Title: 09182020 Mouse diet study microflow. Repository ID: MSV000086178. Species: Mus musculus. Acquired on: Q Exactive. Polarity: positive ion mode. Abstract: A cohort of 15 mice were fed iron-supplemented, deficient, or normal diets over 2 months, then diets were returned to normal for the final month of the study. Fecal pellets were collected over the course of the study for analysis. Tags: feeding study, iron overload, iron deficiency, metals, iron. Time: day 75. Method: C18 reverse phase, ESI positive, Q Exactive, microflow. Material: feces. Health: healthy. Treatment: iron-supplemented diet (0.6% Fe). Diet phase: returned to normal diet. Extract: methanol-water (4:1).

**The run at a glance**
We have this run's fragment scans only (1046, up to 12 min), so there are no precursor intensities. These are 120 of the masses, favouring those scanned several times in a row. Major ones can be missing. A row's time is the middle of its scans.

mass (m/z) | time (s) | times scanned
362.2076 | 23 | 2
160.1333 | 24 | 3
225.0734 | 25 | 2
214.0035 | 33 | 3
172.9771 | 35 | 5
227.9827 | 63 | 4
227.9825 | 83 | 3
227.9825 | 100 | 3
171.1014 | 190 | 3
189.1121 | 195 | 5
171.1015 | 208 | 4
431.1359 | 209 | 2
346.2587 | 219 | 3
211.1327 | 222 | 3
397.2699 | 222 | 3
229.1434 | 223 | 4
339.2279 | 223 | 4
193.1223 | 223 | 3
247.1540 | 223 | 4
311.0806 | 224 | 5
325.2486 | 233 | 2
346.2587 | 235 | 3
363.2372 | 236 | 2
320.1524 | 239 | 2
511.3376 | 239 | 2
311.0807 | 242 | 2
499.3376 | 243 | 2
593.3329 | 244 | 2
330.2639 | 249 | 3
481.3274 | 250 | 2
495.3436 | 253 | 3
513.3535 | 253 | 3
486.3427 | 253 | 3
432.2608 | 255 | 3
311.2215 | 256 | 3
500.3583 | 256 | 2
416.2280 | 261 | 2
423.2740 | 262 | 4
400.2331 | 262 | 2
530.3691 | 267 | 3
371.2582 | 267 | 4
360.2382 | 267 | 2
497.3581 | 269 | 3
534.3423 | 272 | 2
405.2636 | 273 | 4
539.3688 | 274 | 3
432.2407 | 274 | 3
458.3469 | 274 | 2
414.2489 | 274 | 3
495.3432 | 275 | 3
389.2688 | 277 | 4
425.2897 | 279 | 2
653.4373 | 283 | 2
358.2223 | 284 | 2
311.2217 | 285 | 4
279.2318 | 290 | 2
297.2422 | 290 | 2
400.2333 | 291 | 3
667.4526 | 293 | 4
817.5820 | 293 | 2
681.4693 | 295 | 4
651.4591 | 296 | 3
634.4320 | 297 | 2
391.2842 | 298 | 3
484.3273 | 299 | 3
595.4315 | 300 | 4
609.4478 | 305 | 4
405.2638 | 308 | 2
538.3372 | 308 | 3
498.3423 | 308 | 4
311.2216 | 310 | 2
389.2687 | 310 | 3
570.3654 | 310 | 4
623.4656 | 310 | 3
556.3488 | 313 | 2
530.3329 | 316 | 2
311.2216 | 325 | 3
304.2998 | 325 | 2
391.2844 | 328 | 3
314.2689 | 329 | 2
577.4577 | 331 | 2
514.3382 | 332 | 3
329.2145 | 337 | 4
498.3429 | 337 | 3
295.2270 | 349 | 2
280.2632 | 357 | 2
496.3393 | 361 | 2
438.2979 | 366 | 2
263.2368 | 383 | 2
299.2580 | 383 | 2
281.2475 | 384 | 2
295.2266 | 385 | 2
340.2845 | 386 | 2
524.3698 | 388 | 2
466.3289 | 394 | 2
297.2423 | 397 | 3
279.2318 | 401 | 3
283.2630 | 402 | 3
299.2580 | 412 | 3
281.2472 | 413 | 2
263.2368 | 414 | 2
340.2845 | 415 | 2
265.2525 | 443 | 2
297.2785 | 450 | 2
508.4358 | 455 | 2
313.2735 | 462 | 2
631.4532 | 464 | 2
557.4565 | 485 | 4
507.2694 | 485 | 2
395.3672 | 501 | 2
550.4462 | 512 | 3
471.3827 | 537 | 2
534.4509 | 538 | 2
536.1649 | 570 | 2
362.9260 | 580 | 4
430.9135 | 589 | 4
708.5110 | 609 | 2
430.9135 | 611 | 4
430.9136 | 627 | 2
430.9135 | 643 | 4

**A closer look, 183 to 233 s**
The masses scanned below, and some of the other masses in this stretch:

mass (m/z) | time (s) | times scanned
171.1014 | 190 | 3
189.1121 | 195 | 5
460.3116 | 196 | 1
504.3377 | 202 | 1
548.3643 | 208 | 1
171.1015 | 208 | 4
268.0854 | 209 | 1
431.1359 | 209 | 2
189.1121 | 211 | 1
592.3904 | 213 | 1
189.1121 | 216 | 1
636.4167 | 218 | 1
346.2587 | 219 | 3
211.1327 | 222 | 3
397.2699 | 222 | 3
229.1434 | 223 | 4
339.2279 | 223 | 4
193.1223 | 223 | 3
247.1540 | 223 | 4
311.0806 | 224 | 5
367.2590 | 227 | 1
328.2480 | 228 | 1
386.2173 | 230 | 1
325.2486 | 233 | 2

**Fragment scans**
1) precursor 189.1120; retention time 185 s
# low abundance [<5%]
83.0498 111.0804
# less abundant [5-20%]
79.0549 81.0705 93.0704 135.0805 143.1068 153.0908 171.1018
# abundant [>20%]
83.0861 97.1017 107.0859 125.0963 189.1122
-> Azelaic acid, C9H16O4, [M+H]+, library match (level 2). SMILES O=C(O)CCCCCCCC(=O)O Lipid shorthand: FA 9:1;O2. (Lipids and lipid-like molecules > Fatty Acyls)

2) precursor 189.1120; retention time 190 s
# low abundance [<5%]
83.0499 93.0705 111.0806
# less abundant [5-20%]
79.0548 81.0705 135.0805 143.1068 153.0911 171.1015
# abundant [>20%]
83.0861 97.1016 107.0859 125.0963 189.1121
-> [M+H]+ of Azelaic acid (C9H16O4); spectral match. OC(=O)CCCCCCCC(=O)O. Class: Lipids and lipid-like molecules / Fatty Acyls.

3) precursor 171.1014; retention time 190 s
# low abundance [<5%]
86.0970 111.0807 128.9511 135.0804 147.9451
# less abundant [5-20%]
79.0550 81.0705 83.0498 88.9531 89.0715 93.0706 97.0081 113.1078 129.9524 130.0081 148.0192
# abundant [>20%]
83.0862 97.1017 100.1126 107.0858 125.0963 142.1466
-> Appears at about the same time as scan 1, and the two masses fit one molecule, C9H16O4, as [M+H]+ there and [M+H-H2O]+ here. So this ion is probably C9H15O3+.
Ranked candidates:
- Azelaic acid, O=C(O)CCCCCCCC(=O)O as [M+H-H2O]+ 0.21
- oxecane-2,10-dione, O=C1CCCCCCCC(=O)O1 as [M+H]+ 0.06
- something else 0.73

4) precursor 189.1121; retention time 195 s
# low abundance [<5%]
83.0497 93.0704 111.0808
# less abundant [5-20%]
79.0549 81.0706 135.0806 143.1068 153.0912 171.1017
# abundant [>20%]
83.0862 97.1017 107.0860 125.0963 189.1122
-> C9H16O4, seen as [M+H]+. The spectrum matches Azelaic acid, O=C(O)CCCCCCCC(=O)O (MSI level 2). Class: Fatty Acyls.

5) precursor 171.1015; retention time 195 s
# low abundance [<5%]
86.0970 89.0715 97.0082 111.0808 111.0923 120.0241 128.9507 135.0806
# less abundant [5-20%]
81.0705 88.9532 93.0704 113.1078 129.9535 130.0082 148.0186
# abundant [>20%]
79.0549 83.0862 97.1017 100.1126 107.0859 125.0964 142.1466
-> Appears at about the same time as scan 1, and the two masses fit one molecule, C9H16O4, as [M+H]+ there and [M+H-H2O]+ here. So this ion is probably C9H15O3+.
Ranked candidates:
- Azelaic acid, O=C(O)CCCCCCCC(=O)O as [M+H-H2O]+ 0.21
- oxecane-2,10-dione, O=C1CCCCCCCC(=O)O1 as [M+H]+ 0.06
- something else 0.73

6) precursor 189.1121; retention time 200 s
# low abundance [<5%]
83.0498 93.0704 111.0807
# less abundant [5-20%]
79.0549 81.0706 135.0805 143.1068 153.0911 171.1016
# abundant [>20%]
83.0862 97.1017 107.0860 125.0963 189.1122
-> [M+H]+, C9H16O4, O=C(O)CCCCCCCC(=O)O, Azelaic acid [level 2] Shorthand FA 9:1;O2.

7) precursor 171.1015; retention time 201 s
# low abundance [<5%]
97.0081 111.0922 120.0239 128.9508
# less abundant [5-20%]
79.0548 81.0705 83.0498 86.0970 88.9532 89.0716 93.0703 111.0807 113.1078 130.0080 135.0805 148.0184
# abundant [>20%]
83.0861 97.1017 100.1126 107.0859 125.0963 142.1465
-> Ion formula C9H15O3+; adduct and structure open. (p = 1.00).
Ranked candidates:
- Azelaic acid, O=C(O)CCCCCCCC(=O)O as [M+H-H2O]+ 0.21
- oxecane-2,10-dione, O=C1CCCCCCCC(=O)O1 as [M+H]+ 0.06
- something else 0.73

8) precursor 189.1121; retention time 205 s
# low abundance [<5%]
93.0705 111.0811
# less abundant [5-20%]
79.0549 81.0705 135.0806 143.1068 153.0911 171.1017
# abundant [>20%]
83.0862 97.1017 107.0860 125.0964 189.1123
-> Putatively Azelaic acid (C9H16O4, [M+H]+): O=C(O)CCCCCCCC(=O)O Shorthand FA 9:1;O2. Isomers are not excluded. (Lipids and lipid-like molecules > Fatty Acyls)

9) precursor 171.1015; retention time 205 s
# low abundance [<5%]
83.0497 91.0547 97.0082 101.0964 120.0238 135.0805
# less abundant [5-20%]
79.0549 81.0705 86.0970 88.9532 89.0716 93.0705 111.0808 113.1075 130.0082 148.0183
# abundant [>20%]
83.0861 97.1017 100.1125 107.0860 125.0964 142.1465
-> Ion formula C9H15O3+; adduct and structure open. (p = 1.00).
Ranked candidates:
- Azelaic acid, O=C(O)CCCCCCCC(=O)O as [M+H-H2O]+ 0.21
- oxecane-2,10-dione, O=C1CCCCCCCC(=O)O1 as [M+H]+ 0.06
- something else 0.73

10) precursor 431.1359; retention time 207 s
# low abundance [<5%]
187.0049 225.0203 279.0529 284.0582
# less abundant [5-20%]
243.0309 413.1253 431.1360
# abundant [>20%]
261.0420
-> Formula candidates: C18H24N4NaO5S+, score 0.12.

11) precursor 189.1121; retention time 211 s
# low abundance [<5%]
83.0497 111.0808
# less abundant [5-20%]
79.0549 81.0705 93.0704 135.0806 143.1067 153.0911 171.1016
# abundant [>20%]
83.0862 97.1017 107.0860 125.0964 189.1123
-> Azelaic acid, C9H16O4, [M+H]+, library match (level 2). SMILES O=C(O)CCCCCCCC(=O)O Lipid shorthand: FA 9:1;O2. (Fatty Acyls)

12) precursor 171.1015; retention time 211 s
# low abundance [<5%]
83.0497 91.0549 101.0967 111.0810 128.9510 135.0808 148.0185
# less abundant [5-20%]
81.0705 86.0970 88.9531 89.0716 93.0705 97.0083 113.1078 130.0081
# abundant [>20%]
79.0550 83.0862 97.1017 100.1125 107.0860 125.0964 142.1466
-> Elutes with scan 11, and together they fit one molecule, C9H16O4, as [M+H]+ there and [M+H-H2O]+ here. So this ion is probably C9H15O3+.
Ranked candidates:
- Azelaic acid, O=C(O)CCCCCCCC(=O)O as [M+H-H2O]+ 0.21
- oxecane-2,10-dione, O=C1CCCCCCCC(=O)O1 as [M+H]+ 0.06
- something else 0.73

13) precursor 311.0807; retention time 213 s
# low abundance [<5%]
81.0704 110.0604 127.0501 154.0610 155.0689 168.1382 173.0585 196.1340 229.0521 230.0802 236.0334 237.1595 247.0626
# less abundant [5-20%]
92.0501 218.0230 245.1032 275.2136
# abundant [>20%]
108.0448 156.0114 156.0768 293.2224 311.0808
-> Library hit: Sulfadimethoxine; C12H14N4O4S; [M+H]+; COc1cc(NS(=O)(=O)c2ccc(N)cc2)nc(OC)n1.

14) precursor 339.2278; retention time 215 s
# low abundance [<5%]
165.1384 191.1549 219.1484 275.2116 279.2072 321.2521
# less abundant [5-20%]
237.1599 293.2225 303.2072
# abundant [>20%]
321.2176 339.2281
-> Likely formula C18H30N2O4 ([M+H]+, ion C18H31N2O4+). (p = 0.87)

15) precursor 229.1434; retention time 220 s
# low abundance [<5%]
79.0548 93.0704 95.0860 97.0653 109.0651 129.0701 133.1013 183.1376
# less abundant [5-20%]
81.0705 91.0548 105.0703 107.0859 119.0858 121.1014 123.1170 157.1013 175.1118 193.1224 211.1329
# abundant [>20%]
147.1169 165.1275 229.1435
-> C12H20O4, [M+H]+: FA 12:2;O2 or an isomer (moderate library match).

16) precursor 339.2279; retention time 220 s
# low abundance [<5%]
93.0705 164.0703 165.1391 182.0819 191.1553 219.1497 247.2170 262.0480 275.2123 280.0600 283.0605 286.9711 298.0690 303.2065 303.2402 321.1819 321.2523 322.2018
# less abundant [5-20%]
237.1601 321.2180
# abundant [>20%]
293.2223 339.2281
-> Likely formula C18H30N2O4 ([M+H]+, ion C18H31N2O4+). (p = 0.86)

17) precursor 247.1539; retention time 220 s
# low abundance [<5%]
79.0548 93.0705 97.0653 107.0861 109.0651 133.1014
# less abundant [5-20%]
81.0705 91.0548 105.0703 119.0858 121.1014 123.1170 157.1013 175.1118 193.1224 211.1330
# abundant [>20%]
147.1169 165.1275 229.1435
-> Likely formula C12H22O5 ([M+H]+, ion C12H23O5+). (p = 1.00).
Ranked candidates for C12H22O5 [M+H]+:
- 3-hydroxydodecanedioic acid, O=C(O)CCCCCCCCC(O)CC(=O)O 0.43
- 6-hydroxydodecanedioic acid, O=C(O)CCCCCC(O)CCCCC(=O)O 0.08
- 5-hydroxydodecanedioic acid, O=C(O)CCCCCCC(O)CCCC(=O)O 0.05
- something else 0.44

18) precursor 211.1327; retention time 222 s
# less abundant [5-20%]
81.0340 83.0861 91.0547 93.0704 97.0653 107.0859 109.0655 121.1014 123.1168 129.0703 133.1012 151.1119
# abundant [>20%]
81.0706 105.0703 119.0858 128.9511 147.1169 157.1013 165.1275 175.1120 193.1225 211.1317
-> Appears at about the same time as scan 15, and the two masses fit one molecule, C12H20O4, as [M+H]+ there and [M+H-H2O]+ here. That would make the ion C12H19O3+.

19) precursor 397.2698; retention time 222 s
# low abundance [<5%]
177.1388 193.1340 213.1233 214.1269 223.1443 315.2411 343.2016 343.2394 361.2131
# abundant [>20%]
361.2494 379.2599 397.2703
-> Ion formula C21H37N2O5+; adduct and structure open. (p = 0.93)

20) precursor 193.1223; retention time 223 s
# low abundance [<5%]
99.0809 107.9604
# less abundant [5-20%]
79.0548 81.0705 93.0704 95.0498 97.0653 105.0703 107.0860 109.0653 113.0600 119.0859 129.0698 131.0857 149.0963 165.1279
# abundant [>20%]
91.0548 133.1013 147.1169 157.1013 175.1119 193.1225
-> Comes out with scan 15, and the two masses fit one molecule, C12H20O4, as [M+H]+ there and [M+H-2H2O]+ here. That would make the ion C12H17O2+.

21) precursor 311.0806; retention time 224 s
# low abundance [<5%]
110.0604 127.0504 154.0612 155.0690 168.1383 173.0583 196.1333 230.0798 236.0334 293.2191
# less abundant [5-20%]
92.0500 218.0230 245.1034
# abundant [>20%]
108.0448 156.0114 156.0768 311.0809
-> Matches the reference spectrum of Sulfadimethoxine. Formula C12H14N4O4S, ion [M+H]+, structure S(=O)(=O)(Nc1cc(OC)nc(OC)n1)c1ccc(N)cc1. Class: Benzenoids > Benzene and substituted derivatives.

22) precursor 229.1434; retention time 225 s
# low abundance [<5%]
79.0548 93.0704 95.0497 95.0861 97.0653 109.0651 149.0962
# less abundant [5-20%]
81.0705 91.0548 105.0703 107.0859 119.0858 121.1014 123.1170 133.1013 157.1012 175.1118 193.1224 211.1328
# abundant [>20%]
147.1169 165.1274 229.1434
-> Comes out with scan 17, and the two masses fit one molecule, C12H22O5, as [M+H]+ there and [M+H-H2O]+ here. From this scan alone: C12H20O4, [M+H]+: FA 12:2;O2 or an isomer (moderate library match). Class: fatty acid.

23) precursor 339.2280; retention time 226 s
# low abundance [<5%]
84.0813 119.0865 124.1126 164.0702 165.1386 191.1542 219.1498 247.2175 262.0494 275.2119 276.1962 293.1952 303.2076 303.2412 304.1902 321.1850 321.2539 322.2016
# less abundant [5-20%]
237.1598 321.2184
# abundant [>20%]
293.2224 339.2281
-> Likely formula C18H30N2O4 ([M+H]+, ion C18H31N2O4+). (p = 0.86)

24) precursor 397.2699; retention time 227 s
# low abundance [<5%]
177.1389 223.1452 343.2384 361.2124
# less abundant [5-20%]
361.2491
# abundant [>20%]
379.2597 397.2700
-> Ion formula C21H37N2O5+; adduct and structure open. (p = 0.93)

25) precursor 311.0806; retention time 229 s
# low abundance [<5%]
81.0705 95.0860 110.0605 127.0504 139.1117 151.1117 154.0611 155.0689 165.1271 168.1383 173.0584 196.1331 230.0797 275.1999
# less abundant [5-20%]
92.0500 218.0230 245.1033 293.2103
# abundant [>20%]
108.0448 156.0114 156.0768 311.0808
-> Level 2: Sulfadimethoxine | C12H14N4O4S | [M+H]+ | S(=O)(=O)(Nc1cc(OC)nc(OC)n1)c1ccc(N)cc1

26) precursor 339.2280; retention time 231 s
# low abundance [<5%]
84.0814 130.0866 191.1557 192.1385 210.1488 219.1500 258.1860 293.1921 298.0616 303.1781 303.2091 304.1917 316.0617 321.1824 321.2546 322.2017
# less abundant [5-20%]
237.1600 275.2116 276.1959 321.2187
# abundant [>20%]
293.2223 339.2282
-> Ion formula C18H31N2O4+; adduct and structure open. (p = 0.97)

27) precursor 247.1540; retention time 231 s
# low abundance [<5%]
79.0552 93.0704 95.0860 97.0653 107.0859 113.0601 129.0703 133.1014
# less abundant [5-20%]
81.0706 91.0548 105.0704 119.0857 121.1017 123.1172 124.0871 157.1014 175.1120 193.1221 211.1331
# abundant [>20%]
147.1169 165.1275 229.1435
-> Likely formula C12H22O5 ([M+H]+, ion C12H23O5+). (p = 1.00).
Ranked candidates for C12H22O5 [M+H]+:
- 3-hydroxydodecanedioic acid, O=C(O)CCCCCCCCC(O)CC(=O)O 0.43
- 6-hydroxydodecanedioic acid, O=C(O)CCCCCC(O)CCCCC(=O)O 0.08
- 5-hydroxydodecanedioic acid, O=C(O)CCCCCCC(O)CCCC(=O)O 0.05
- something else 0.44

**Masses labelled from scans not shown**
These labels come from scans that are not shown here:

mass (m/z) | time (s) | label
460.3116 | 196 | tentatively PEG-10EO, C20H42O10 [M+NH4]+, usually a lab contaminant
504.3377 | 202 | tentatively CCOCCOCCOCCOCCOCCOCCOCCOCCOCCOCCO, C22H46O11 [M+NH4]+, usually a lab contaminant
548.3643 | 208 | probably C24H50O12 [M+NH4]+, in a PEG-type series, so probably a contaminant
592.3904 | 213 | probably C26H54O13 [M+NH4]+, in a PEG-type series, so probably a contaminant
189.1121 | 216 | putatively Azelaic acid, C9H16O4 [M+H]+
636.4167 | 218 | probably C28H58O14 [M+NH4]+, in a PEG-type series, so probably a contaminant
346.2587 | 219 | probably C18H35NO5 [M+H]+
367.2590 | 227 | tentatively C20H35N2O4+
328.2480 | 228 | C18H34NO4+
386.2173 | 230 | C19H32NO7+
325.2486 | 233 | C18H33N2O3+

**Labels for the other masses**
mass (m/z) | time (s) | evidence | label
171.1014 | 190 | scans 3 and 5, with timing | probably [M+H-H2O]+ of the molecule that gives 189.1121 (putatively Azelaic acid)
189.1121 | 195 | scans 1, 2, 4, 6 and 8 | putatively Azelaic acid, C9H16O4 [M+H]+
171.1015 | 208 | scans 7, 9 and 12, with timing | probably [M+H-H2O]+ of the molecule that gives 189.1121 (putatively Azelaic acid)
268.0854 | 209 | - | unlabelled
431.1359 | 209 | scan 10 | unlabelled
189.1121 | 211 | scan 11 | putatively Azelaic acid, C9H16O4 [M+H]+
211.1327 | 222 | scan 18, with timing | probably [M+H-H2O]+ of the molecule that gives 229.1434 (tentatively FA 12:2;O2 or an isomer)
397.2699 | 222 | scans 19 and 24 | C21H37N2O5+
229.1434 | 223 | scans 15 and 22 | tentatively FA 12:2;O2 or an isomer, C12H20O4 [M+H]+
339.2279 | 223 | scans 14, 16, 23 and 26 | probably C18H30N2O4 [M+H]+
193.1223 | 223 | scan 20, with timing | probably [M+H-2H2O]+ of the molecule that gives 229.1434 (tentatively FA 12:2;O2 or an isomer)
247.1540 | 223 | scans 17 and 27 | probably C12H22O5 [M+H]+
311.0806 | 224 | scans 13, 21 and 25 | putatively Sulfadimethoxine, C12H14N4O4S [M+H]+, often an added standard

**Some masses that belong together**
- At 195 s, 2 masses probably come from one molecule, putatively Azelaic acid (C9H16O4): 189.1121 [M+H]+ and 171.1014 [M+H-H2O]+.
- At 211 s, 2 masses probably come from one molecule, putatively Azelaic acid (C9H16O4): 189.1121 [M+H]+ and 171.1015 [M+H-H2O]+.
- At 223 s, 3 masses probably come from one molecule, tentatively FA 12:2;O2 or an isomer (C12H20O4): 229.1434 [M+H]+, 211.1327 [M+H-H2O]+ and 193.1223 [M+H-2H2O]+.